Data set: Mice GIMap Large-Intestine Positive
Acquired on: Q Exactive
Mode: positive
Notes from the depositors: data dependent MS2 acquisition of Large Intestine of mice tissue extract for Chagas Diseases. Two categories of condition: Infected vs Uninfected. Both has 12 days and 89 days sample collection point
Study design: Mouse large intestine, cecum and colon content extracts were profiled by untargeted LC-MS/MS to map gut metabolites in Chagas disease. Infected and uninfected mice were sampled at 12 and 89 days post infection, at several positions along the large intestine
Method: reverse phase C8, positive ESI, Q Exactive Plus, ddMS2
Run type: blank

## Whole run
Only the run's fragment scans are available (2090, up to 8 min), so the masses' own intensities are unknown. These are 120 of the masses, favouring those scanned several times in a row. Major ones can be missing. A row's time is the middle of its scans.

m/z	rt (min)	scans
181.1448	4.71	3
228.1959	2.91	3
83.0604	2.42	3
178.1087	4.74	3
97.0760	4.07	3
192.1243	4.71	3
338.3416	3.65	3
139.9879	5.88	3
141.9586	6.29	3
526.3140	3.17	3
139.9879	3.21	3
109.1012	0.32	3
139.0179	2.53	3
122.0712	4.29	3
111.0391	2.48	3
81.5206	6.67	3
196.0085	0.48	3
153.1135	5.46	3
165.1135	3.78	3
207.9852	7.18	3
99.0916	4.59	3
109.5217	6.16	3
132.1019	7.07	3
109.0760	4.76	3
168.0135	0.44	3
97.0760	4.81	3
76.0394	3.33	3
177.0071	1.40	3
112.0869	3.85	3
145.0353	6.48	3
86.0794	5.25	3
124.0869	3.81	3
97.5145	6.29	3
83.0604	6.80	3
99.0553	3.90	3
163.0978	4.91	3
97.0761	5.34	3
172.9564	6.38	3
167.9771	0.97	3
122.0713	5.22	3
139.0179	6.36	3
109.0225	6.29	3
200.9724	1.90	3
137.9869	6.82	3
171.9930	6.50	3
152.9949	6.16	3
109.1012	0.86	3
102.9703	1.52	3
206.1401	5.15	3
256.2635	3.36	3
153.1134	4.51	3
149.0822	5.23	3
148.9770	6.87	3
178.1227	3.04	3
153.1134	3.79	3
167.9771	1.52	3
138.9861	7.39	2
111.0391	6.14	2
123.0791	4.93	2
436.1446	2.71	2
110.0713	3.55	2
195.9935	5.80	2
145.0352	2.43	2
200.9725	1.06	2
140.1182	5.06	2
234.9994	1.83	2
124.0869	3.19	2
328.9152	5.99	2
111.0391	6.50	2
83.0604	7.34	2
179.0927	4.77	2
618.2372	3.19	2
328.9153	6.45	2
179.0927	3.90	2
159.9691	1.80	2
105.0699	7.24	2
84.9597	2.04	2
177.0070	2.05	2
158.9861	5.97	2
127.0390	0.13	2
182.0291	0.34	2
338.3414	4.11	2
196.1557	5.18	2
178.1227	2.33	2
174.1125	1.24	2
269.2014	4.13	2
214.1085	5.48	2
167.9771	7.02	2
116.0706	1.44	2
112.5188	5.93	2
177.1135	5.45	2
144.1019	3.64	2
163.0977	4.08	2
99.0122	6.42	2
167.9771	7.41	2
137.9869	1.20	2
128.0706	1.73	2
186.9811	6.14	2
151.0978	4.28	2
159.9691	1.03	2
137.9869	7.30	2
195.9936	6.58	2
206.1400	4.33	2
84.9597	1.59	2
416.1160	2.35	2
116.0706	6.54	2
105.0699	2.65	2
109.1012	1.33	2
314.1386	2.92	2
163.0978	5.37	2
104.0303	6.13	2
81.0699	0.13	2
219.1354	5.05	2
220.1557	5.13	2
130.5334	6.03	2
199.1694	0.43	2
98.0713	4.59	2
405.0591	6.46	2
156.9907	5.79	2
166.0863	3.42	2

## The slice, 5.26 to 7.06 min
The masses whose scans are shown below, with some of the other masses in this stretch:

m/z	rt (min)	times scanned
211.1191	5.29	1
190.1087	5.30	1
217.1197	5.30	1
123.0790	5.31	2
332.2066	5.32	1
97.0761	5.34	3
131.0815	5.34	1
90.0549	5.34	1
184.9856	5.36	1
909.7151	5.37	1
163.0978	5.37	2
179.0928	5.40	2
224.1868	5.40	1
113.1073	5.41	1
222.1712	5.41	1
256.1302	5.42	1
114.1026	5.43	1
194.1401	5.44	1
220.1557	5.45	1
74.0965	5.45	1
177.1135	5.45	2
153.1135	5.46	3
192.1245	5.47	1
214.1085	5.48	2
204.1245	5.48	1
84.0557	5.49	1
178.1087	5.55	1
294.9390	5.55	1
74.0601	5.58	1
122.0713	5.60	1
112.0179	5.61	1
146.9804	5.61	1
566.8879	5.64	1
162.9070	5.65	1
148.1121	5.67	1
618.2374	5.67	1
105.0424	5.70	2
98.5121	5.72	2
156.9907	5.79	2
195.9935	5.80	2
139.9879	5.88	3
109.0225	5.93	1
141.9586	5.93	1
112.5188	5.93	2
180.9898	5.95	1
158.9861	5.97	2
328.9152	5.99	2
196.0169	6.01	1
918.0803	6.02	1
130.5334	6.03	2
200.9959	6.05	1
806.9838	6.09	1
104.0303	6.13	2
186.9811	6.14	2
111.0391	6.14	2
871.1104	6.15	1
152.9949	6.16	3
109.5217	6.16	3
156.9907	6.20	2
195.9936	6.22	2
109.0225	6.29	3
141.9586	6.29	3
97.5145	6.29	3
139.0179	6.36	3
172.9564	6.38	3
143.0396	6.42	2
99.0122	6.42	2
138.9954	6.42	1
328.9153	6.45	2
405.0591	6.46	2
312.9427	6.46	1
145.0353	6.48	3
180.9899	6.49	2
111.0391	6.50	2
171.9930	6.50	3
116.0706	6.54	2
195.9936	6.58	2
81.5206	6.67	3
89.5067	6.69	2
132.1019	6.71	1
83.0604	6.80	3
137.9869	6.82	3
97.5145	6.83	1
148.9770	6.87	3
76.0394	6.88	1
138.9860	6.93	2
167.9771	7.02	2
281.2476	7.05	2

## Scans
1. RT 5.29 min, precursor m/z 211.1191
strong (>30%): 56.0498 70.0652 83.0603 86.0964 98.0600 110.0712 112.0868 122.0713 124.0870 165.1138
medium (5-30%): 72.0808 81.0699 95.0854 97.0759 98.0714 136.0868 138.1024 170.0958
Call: Tentative composition C9H15N4O2+. (p = 0.51).
Annotated peaks:
- m/z 56.0498 C3H6N+
- m/z 70.0652 C4H8N+
- m/z 72.0808 C4H10N+
- m/z 81.0699 C6H9+
- m/z 83.0603 C4H7N2+
- m/z 86.0964 C5H12N+
- m/z 95.0854 C7H11+
- m/z 97.0759 C5H9N2+
- m/z 98.0600 C5H8NO+
- m/z 98.0714 C4H8N3+
- m/z 110.0712 C5H8N3+
- m/z 112.0868 C5H10N3+ loss of C4H5NO2
- m/z 122.0713 C6H8N3+ loss of C3H7NO2
- m/z 124.0870 C6H10N3+ loss of C3H5NO2
- m/z 136.0868 C7H10N3+ loss of C2H5NO2
- m/z 138.1024 C7H12N3+ loss of C2H3NO2
- m/z 165.1138 C8H13N4+ loss of CH2O2

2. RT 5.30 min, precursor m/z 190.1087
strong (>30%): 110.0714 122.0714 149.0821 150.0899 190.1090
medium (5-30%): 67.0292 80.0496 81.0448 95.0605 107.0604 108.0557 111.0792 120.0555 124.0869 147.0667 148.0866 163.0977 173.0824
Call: Composition C9H12N5+; not identified further. This scan alone may not settle the call. (p = 0.97).
Annotated peaks:
- m/z 67.0292 C3H3N2+
- m/z 80.0496 C5H6N+
- m/z 81.0448 C4H5N2+
- m/z 95.0605 C5H7N2+ loss of C4H5N3
- m/z 107.0604 C6H7N2+ loss of C3H5N3
- m/z 108.0557 C5H6N3+ loss of C4H6N2
- m/z 110.0714 C5H8N3+ loss of C4H4N2
- m/z 120.0555 C6H6N3+ loss of C3H6N2
- m/z 122.0714 C6H8N3+ loss of C3H4N2
- m/z 124.0869 C6H10N3+ loss of C3H2N2
- m/z 147.0667 C7H7N4+ loss of C2H5N
- m/z 148.0866 C8H10N3+ loss of CH2N2
- m/z 149.0821 C7H9N4+ loss of C2H3N
- m/z 150.0899 C7H10N4+•
- m/z 163.0977 C8H11N4+ loss of HCN
- m/z 173.0824 C9H9N4+ loss of NH3
- m/z 190.1090 C9H12N5+ (precursor)

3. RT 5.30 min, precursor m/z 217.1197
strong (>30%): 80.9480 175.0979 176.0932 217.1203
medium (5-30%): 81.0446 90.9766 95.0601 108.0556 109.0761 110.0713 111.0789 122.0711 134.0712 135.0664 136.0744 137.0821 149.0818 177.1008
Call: Tentative composition C10H13N6+. This scan alone may not settle the call. (p = 0.76).
Annotated peaks:
- m/z 81.0446 C4H5N2+
- m/z 95.0601 C5H7N2+
- m/z 108.0556 C5H6N3+
- m/z 109.0761 C6H9N2+
- m/z 110.0713 C5H8N3+
- m/z 122.0711 C6H8N3+ loss of C4H5N3
- m/z 134.0712 C7H8N3+ loss of C3H5N3
- m/z 135.0664 C6H7N4+ loss of C4H6N2
- m/z 136.0744 C6H8N4+•
- m/z 137.0821 C6H9N4+ loss of C4H4N2
- m/z 149.0818 C7H9N4+ loss of C3H4N2
- m/z 175.0979 C9H11N4+ loss of CH2N2
- m/z 176.0932 C8H10N5+ loss of C2H3N
- m/z 177.1008 C8H11N5+•
- m/z 217.1203 C10H13N6+ (precursor)

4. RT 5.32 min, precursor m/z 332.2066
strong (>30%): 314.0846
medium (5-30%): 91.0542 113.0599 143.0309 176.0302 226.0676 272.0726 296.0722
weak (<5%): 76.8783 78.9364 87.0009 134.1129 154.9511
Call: Small ions: 113.0599 C6H9O2+, 91.0542 C7H7+.

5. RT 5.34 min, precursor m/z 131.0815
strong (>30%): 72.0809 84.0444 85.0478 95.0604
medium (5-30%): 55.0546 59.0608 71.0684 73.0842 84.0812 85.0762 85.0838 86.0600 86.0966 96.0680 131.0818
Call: Likely formula C5H10N2O2 ([M+H]+, ion C5H11N2O2+). (p = 0.85).
Annotated peaks:
- m/z 55.0546 C4H7+ loss of CH4N2O2
- m/z 59.0608 C2H7N2+ loss of C3H4O2
- m/z 72.0809 C4H10N+ loss of CHNO2
- m/z 84.0444 C4H6NO+ loss of CH5NO
- m/z 85.0762 C4H9N2+ loss of CH2O2
- m/z 86.0600 C4H8NO+ loss of CH3NO
- m/z 95.0604 C5H7N2+ loss of 2 H2O
- m/z 131.0818 C5H11N2O2+ (precursor)

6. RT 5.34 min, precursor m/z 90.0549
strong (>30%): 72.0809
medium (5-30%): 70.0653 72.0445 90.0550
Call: Composition C3H8NO2+; not identified further. Some main peaks are unassigned, so the spectrum may be mixed.

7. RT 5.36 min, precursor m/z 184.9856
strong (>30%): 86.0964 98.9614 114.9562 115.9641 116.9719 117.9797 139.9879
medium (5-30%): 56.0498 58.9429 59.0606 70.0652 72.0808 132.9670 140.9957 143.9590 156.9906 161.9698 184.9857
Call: Likely inorganic or metal-containing ion. (p = 0.80)

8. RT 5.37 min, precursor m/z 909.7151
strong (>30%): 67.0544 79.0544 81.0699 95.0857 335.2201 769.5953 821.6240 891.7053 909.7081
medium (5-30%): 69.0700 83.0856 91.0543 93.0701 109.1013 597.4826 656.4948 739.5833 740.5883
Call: Mass differences fit H2O to 891.7053. Small ions: 109.1013 C8H13+, 95.0857 C7H11+, 93.0701 C7H9+, 91.0543 C7H7+, 83.0856 C6H11+, 81.0699 C6H9+, 79.0544 C6H7+, 69.0700 C5H9+, 67.0544 C5H7+.

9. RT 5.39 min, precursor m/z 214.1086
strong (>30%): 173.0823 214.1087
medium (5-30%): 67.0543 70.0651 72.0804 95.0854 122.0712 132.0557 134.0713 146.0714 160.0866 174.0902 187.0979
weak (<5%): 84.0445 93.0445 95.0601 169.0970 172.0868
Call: Tentative composition C11H12N5+. (p = 0.71).
Annotated peaks:
- m/z 67.0543 C5H7+
- m/z 70.0651 C4H8N+
- m/z 93.0445 C5H5N2+
- m/z 95.0601 C5H7N2+
- m/z 122.0712 C6H8N3+ loss of C5H4N2
- m/z 132.0557 C7H6N3+ loss of C4H6N2
- m/z 134.0713 C7H8N3+ loss of C4H4N2
- m/z 146.0714 C8H8N3+ loss of C3H4N2
- m/z 160.0866 C9H10N3+ loss of C2H2N2
- m/z 172.0868 C10H10N3+ loss of CH2N2
- m/z 173.0823 C9H9N4+ loss of C2H3N
- m/z 174.0902 C9H10N4+•
- m/z 187.0979 C10H11N4+ loss of HCN
- m/z 214.1087 C11H12N5+ (precursor)

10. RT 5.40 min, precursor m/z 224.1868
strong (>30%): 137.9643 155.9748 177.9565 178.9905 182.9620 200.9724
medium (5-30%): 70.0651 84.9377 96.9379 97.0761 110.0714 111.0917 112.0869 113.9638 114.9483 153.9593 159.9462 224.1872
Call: Small ions: 112.0869 C5H10N3+, 111.0917 C6H11N2+, 110.0714 C5H8N3+, 97.0761 C5H9N2+.

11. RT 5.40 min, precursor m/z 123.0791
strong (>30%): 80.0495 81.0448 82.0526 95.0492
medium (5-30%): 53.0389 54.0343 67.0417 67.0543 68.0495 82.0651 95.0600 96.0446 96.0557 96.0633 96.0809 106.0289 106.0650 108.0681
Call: Small ions: 96.0557 C4H6N3+, 95.0600 C5H7N2+, 95.0492 C6H7O+, 82.0651 C5H8N+, 81.0448 C4H5N2+, 80.0495 C5H6N+, 68.0495 C4H6N+, 67.0543 C5H7+, 54.0343 C3H4N+, 53.0389 C4H5+.

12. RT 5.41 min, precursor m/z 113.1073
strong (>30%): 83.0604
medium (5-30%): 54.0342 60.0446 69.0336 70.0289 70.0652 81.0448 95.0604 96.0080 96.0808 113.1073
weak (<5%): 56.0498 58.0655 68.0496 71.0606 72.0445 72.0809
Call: Likely formula C6H12N2 ([M+H]+, ion C6H13N2+). (p = 0.88).
Annotated peaks:
- m/z 54.0342 C3H4N+ loss of C3H9N
- m/z 56.0498 C3H6N+ loss of C3H7N
- m/z 58.0655 C3H8N+ loss of C3H5N
- m/z 68.0496 C4H6N+ loss of C2H7N
- m/z 70.0652 C4H8N+ loss of C2H5N
- m/z 72.0809 C4H10N+ loss of C2H3N
- m/z 83.0604 C4H7N2+ loss of C2H6
- m/z 96.0808 C6H10N+ loss of NH3
- m/z 113.1073 C6H13N2+ (precursor)

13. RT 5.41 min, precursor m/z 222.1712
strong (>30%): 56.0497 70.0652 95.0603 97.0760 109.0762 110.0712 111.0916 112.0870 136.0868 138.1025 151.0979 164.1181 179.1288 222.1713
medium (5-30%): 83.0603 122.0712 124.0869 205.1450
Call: Composition C11H20N5+; not identified further. (p = 0.98).
Annotated peaks:
- m/z 56.0497 C3H6N+
- m/z 70.0652 C4H8N+
- m/z 83.0603 C4H7N2+
- m/z 95.0603 C5H7N2+
- m/z 97.0760 C5H9N2+
- m/z 109.0762 C6H9N2+
- m/z 110.0712 C5H8N3+
- m/z 111.0916 C6H11N2+
- m/z 112.0870 C5H10N3+
- m/z 122.0712 C6H8N3+
- m/z 124.0869 C6H10N3+ loss of C5H10N2
- m/z 136.0868 C7H10N3+ loss of C4H10N2
- m/z 138.1025 C7H12N3+ loss of C4H8N2
- m/z 151.0979 C7H11N4+ loss of C4H9N
- m/z 164.1181 C9H14N3+ loss of C2H6N2
- m/z 179.1288 C9H15N4+ loss of C2H5N
- m/z 205.1450 C11H17N4+ loss of NH3
- m/z 222.1713 C11H20N5+ (precursor)

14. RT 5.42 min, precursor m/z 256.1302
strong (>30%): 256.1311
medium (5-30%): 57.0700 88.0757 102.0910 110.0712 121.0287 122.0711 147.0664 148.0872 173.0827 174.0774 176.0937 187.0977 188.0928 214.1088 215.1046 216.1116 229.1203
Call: Tentative composition C12H14N7+. This ion alone may not settle the call. (p = 0.89).
Annotated peaks:
- m/z 57.0700 C4H9+
- m/z 110.0712 C5H8N3+
- m/z 122.0711 C6H8N3+
- m/z 147.0664 C7H7N4+
- m/z 148.0872 C8H10N3+
- m/z 173.0827 C9H9N4+ loss of C3H5N3
- m/z 174.0774 C8H8N5+ loss of C4H6N2
- m/z 176.0937 C8H10N5+ loss of C4H4N2
- m/z 187.0977 C10H11N4+ loss of C2H3N3
- m/z 188.0928 C9H10N5+ loss of C3H4N2
- m/z 214.1088 C11H12N5+ loss of CH2N2
- m/z 215.1046 C10H11N6+ loss of C2H3N
- m/z 216.1116 C10H12N6+•
- m/z 229.1203 C11H13N6+ loss of HCN
- m/z 256.1311 C12H14N7+ (precursor)

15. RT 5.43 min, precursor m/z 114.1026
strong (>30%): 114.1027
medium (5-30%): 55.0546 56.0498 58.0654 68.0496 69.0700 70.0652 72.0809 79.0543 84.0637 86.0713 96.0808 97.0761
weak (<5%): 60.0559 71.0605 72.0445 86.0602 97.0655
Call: Composition C5H12N3+; not identified further. (p = 0.99).
Annotated peaks:
- m/z 55.0546 C4H7+ loss of CH5N3
- m/z 56.0498 C3H6N+ loss of C2H6N2
- m/z 58.0654 C3H8N+ loss of C2H4N2
- m/z 68.0496 C4H6N+ loss of CH6N2
- m/z 70.0652 C4H8N+ loss of CH4N2
- m/z 71.0605 C3H7N2+ loss of C2H5N
- m/z 72.0809 C4H10N+ loss of CH2N2
- m/z 86.0713 C3H8N3+ loss of C2H4
- m/z 97.0761 C5H9N2+ loss of NH3
- m/z 114.1027 C5H12N3+ (precursor)

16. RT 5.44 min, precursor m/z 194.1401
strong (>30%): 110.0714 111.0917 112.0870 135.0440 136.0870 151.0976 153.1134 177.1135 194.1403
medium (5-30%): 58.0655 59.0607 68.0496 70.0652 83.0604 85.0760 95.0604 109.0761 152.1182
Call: Tentative composition C9H16N5+. (p = 0.83).
Annotated peaks:
- m/z 58.0655 C3H8N+
- m/z 59.0607 C2H7N2+
- m/z 68.0496 C4H6N+
- m/z 70.0652 C4H8N+
- m/z 83.0604 C4H7N2+
- m/z 85.0760 C4H9N2+
- m/z 95.0604 C5H7N2+ loss of C4H9N3
- m/z 109.0761 C6H9N2+ loss of C3H7N3
- m/z 110.0714 C5H8N3+ loss of C4H8N2
- m/z 111.0917 C6H11N2+ loss of C3H5N3
- m/z 112.0870 C5H10N3+ loss of C4H6N2
- m/z 136.0870 C7H10N3+ loss of C2H6N2
- m/z 151.0976 C7H11N4+ loss of C2H5N
- m/z 152.1182 C8H14N3+ loss of CH2N2
- m/z 153.1134 C7H13N4+ loss of C2H3N
- m/z 194.1403 C9H16N5+ (precursor)

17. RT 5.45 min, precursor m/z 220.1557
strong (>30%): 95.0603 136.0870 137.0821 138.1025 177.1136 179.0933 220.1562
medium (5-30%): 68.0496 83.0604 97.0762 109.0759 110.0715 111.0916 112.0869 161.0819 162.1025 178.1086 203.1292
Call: Tentative composition C11H18N5+. (p = 0.52).
Annotated peaks:
- m/z 68.0496 C4H6N+
- m/z 83.0604 C4H7N2+
- m/z 95.0603 C5H7N2+
- m/z 97.0762 C5H9N2+
- m/z 109.0759 C6H9N2+
- m/z 110.0715 C5H8N3+
- m/z 111.0916 C6H11N2+
- m/z 112.0869 C5H10N3+
- m/z 136.0870 C7H10N3+ loss of C4H8N2
- m/z 137.0821 C6H9N4+ loss of C5H9N
- m/z 138.1025 C7H12N3+ loss of C4H6N2
- m/z 161.0819 C8H9N4+ loss of C3H9N
- m/z 162.1025 C9H12N3+ loss of C2H6N2
- m/z 178.1086 C8H12N5+ loss of C3H6
- m/z 203.1292 C11H15N4+ loss of NH3
- m/z 220.1562 C11H18N5+ (precursor)

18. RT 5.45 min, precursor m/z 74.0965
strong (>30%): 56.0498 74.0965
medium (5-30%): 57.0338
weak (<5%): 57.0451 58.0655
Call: Tentative composition C4H12N+.

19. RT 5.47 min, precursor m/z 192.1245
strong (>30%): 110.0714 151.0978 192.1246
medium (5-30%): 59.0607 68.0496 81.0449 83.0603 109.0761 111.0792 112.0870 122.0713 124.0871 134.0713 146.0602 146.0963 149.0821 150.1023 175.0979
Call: Tentative composition C9H14N5+. (p = 0.78).
Annotated peaks:
- m/z 59.0607 C2H7N2+
- m/z 68.0496 C4H6N+
- m/z 81.0449 C4H5N2+
- m/z 83.0603 C4H7N2+
- m/z 109.0761 C6H9N2+ loss of C3H5N3
- m/z 110.0714 C5H8N3+ loss of C4H6N2
- m/z 112.0870 C5H10N3+ loss of C4H4N2
- m/z 122.0713 C6H8N3+ loss of C3H6N2
- m/z 124.0871 C6H10N3+ loss of C3H4N2
- m/z 134.0713 C7H8N3+ loss of C2H6N2
- m/z 149.0821 C7H9N4+ loss of C2H5N
- m/z 150.1023 C8H12N3+ loss of CH2N2
- m/z 151.0978 C7H11N4+ loss of C2H3N
- m/z 175.0979 C9H11N4+ loss of NH3
- m/z 192.1246 C9H14N5+ (precursor)

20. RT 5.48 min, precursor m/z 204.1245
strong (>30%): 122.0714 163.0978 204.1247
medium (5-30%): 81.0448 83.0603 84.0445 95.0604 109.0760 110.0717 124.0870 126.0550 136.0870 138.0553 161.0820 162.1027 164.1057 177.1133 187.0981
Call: Composition C10H14N5+; not identified further. (p = 1.00).
Annotated peaks:
- m/z 81.0448 C4H5N2+
- m/z 83.0603 C4H7N2+
- m/z 95.0604 C5H7N2+
- m/z 109.0760 C6H9N2+ loss of C4H5N3
- m/z 110.0717 C5H8N3+ loss of C5H6N2
- m/z 122.0714 C6H8N3+ loss of C4H6N2
- m/z 124.0870 C6H10N3+ loss of C4H4N2
- m/z 136.0870 C7H10N3+ loss of C3H4N2
- m/z 161.0820 C8H9N4+ loss of C2H5N
- m/z 162.1027 C9H12N3+ loss of CH2N2
- m/z 163.0978 C8H11N4+ loss of C2H3N
- m/z 164.1057 C8H12N4+•
- m/z 187.0981 C10H11N4+ loss of NH3
- m/z 204.1247 C10H14N5+ (precursor)

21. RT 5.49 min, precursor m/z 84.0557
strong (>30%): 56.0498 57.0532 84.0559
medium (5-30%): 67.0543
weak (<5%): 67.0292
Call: Small ions: 67.0543 C5H7+, 56.0498 C3H6N+.

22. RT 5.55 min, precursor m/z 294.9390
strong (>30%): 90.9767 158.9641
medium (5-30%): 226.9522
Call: Likely salt cluster ion. (p = 0.80)

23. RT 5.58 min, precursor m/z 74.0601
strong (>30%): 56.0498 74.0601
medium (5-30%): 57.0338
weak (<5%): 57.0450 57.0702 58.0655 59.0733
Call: Likely formula C3H7NO ([M+H]+, ion C3H8NO+). (p = 0.94).
Possible structures for C3H7NO [M+H]+ (probability):
- Aminoacetone, CC(=O)CN, p=42%
- Acetone oxime, CC(C)=NO, p=6%
- N-Methylacetamide, CNC(C)=O, p=3%
- 3-Aminopropanal, NCCC=O, p=3%
- other, p=46%
Annotated peaks:
- m/z 56.0498 C3H6N+ loss of H2O
- m/z 57.0338 C3H5O+ loss of NH3
- m/z 74.0601 C3H8NO+ (precursor)

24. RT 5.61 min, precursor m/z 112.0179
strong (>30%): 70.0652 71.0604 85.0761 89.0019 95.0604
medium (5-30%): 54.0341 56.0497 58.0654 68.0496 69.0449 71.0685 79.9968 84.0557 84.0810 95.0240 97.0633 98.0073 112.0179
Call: Unassigned.

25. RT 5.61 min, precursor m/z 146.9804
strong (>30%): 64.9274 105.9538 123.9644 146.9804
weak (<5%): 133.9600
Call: Likely inorganic or metal-containing ion. (p = 0.80)

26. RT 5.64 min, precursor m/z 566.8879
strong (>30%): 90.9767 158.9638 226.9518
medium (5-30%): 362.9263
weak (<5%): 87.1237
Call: Likely salt cluster ion. (p = 0.80)

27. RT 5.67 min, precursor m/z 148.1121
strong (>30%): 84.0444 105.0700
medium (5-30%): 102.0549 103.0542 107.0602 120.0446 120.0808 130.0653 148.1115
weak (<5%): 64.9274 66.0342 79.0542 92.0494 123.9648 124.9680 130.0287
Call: Composition C10H14N+; not identified further. (p = 0.97).
Possible structures for C10H13N [M+H]+ (probability):
- N-(2-phenylethyl)ethanimine, CC=NCCc1ccccc1, p=11%
- 1-(2-phenylethyl)aziridine, c1ccc(CCN2CC2)cc1, p=4%
- other, p=85%
Annotated peaks:
- m/z 103.0542 C8H7+ loss of C2H7N
- m/z 105.0700 C8H9+ loss of C2H5N
- m/z 120.0808 C8H10N+ loss of C2H4
- m/z 148.1115 C10H14N+ (precursor)

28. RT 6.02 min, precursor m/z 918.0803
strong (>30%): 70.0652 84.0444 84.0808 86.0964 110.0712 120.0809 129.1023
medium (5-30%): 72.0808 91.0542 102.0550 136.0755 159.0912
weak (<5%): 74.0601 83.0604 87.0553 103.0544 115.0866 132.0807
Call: Small ions: 136.0755 C8H10NO+, 129.1023 C6H13N2O+, 120.0809 C8H10N+, 110.0712 C5H8N3+, 102.0550 C4H8NO2+, 91.0542 C7H7+, 86.0964 C5H12N+, 84.0808 C5H10N+, 84.0444 C4H6NO+, 72.0808 C4H10N+, 70.0652 C4H8N+.

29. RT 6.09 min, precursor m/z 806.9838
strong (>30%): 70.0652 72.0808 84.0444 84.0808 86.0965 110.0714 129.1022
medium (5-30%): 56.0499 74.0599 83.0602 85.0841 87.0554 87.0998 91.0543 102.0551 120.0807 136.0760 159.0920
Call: Small ions: 159.0920 C10H11N2+, 136.0760 C8H10NO+, 129.1022 C6H13N2O+, 120.0807 C8H10N+, 110.0714 C5H8N3+, 102.0551 C4H8NO2+, 91.0543 C7H7+, 87.0554 C3H7N2O+, 86.0965 C5H12N+, 84.0808 C5H10N+, 84.0444 C4H6NO+, 83.0602 C4H7N2+, 74.0599 C3H8NO+, 72.0808 C4H10N+, 70.0652 C4H8N+, 56.0499 C3H6N+.

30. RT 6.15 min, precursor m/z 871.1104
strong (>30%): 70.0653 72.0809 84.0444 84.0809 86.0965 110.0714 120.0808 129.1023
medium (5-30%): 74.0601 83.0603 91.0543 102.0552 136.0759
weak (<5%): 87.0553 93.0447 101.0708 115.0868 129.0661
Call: Small ions: 136.0759 C8H10NO+, 129.1023 C6H13N2O+, 120.0808 C8H10N+, 110.0714 C5H8N3+, 102.0552 C4H8NO2+, 91.0543 C7H7+, 86.0965 C5H12N+, 84.0809 C5H10N+, 84.0444 C4H6NO+, 83.0603 C4H7N2+, 74.0601 C3H8NO+, 72.0809 C4H10N+, 70.0653 C4H8N+.

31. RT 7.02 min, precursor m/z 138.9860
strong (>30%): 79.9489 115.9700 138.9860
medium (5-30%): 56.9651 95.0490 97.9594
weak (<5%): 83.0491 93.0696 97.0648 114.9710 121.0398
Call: Likely inorganic or metal-containing ion. This scan alone may not settle the call. (p = 0.78)

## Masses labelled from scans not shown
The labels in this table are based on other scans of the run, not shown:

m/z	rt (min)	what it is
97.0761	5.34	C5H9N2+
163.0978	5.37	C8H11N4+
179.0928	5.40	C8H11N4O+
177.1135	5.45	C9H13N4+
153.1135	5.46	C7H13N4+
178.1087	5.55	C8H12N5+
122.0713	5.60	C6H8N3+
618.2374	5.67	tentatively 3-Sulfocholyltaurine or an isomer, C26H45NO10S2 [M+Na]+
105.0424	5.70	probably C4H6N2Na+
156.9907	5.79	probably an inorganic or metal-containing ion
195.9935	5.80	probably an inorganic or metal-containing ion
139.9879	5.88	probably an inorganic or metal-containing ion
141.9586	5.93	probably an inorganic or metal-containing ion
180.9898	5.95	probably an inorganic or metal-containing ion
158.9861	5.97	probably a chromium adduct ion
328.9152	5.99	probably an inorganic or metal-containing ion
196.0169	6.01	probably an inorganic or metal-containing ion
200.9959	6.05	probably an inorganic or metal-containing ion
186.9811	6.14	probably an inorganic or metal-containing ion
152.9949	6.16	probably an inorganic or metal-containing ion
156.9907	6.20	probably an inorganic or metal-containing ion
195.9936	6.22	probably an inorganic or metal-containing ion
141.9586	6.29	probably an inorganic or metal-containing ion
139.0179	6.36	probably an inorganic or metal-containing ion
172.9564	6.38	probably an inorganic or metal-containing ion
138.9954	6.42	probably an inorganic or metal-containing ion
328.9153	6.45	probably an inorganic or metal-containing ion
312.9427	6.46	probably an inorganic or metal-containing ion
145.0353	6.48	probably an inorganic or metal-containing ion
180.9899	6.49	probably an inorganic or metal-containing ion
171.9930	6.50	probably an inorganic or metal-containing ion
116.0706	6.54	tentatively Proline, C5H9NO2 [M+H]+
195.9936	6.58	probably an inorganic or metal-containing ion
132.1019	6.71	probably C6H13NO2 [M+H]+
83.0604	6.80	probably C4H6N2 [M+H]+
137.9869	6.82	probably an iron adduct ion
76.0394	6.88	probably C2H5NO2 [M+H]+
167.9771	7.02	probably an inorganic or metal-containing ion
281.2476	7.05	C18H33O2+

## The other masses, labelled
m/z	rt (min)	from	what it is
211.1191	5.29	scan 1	tentatively C9H15N4O2+
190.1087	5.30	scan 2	probably C9H12N5+
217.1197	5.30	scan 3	tentatively C10H13N6+
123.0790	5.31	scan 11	no label
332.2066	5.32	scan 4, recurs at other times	no label (perhaps background, or a peak's tail)
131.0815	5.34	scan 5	probably C5H10N2O2 [M+H]+
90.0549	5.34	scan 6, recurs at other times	probably C3H8NO2+ (the spectrum may be mixed) (perhaps background, or a peak's tail)
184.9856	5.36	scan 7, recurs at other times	probably an inorganic or metal-containing ion (perhaps background, or a peak's tail)
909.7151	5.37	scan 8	no label
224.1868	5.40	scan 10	no label
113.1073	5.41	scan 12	probably C6H12N2 [M+H]+
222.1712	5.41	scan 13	C11H20N5+
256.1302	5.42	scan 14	tentatively C12H14N7+
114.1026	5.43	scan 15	C5H12N3+
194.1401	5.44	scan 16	tentatively C9H16N5+
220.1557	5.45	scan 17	tentatively C11H18N5+
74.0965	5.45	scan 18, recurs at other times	tentatively C4H12N+ (perhaps background, or a peak's tail)
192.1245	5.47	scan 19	tentatively C9H14N5+
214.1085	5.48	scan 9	tentatively C11H12N5+
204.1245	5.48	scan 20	C10H14N5+
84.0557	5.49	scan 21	no label
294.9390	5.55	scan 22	probably a salt cluster ion
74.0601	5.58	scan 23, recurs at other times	probably C3H7NO [M+H]+ (perhaps background, or a peak's tail)
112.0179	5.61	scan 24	no label
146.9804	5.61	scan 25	probably an inorganic or metal-containing ion
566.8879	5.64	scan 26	probably a salt cluster ion
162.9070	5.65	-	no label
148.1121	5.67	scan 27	C10H14N+
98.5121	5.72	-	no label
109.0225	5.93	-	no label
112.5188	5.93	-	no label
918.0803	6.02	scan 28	no label
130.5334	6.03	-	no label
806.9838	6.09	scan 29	no label
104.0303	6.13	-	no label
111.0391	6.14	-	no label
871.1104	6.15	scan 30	no label
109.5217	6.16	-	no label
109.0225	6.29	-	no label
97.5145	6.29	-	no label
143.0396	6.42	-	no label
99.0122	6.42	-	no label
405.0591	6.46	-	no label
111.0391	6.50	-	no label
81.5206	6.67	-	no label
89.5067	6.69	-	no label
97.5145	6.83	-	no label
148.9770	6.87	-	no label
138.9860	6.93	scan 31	probably an inorganic or metal-containing ion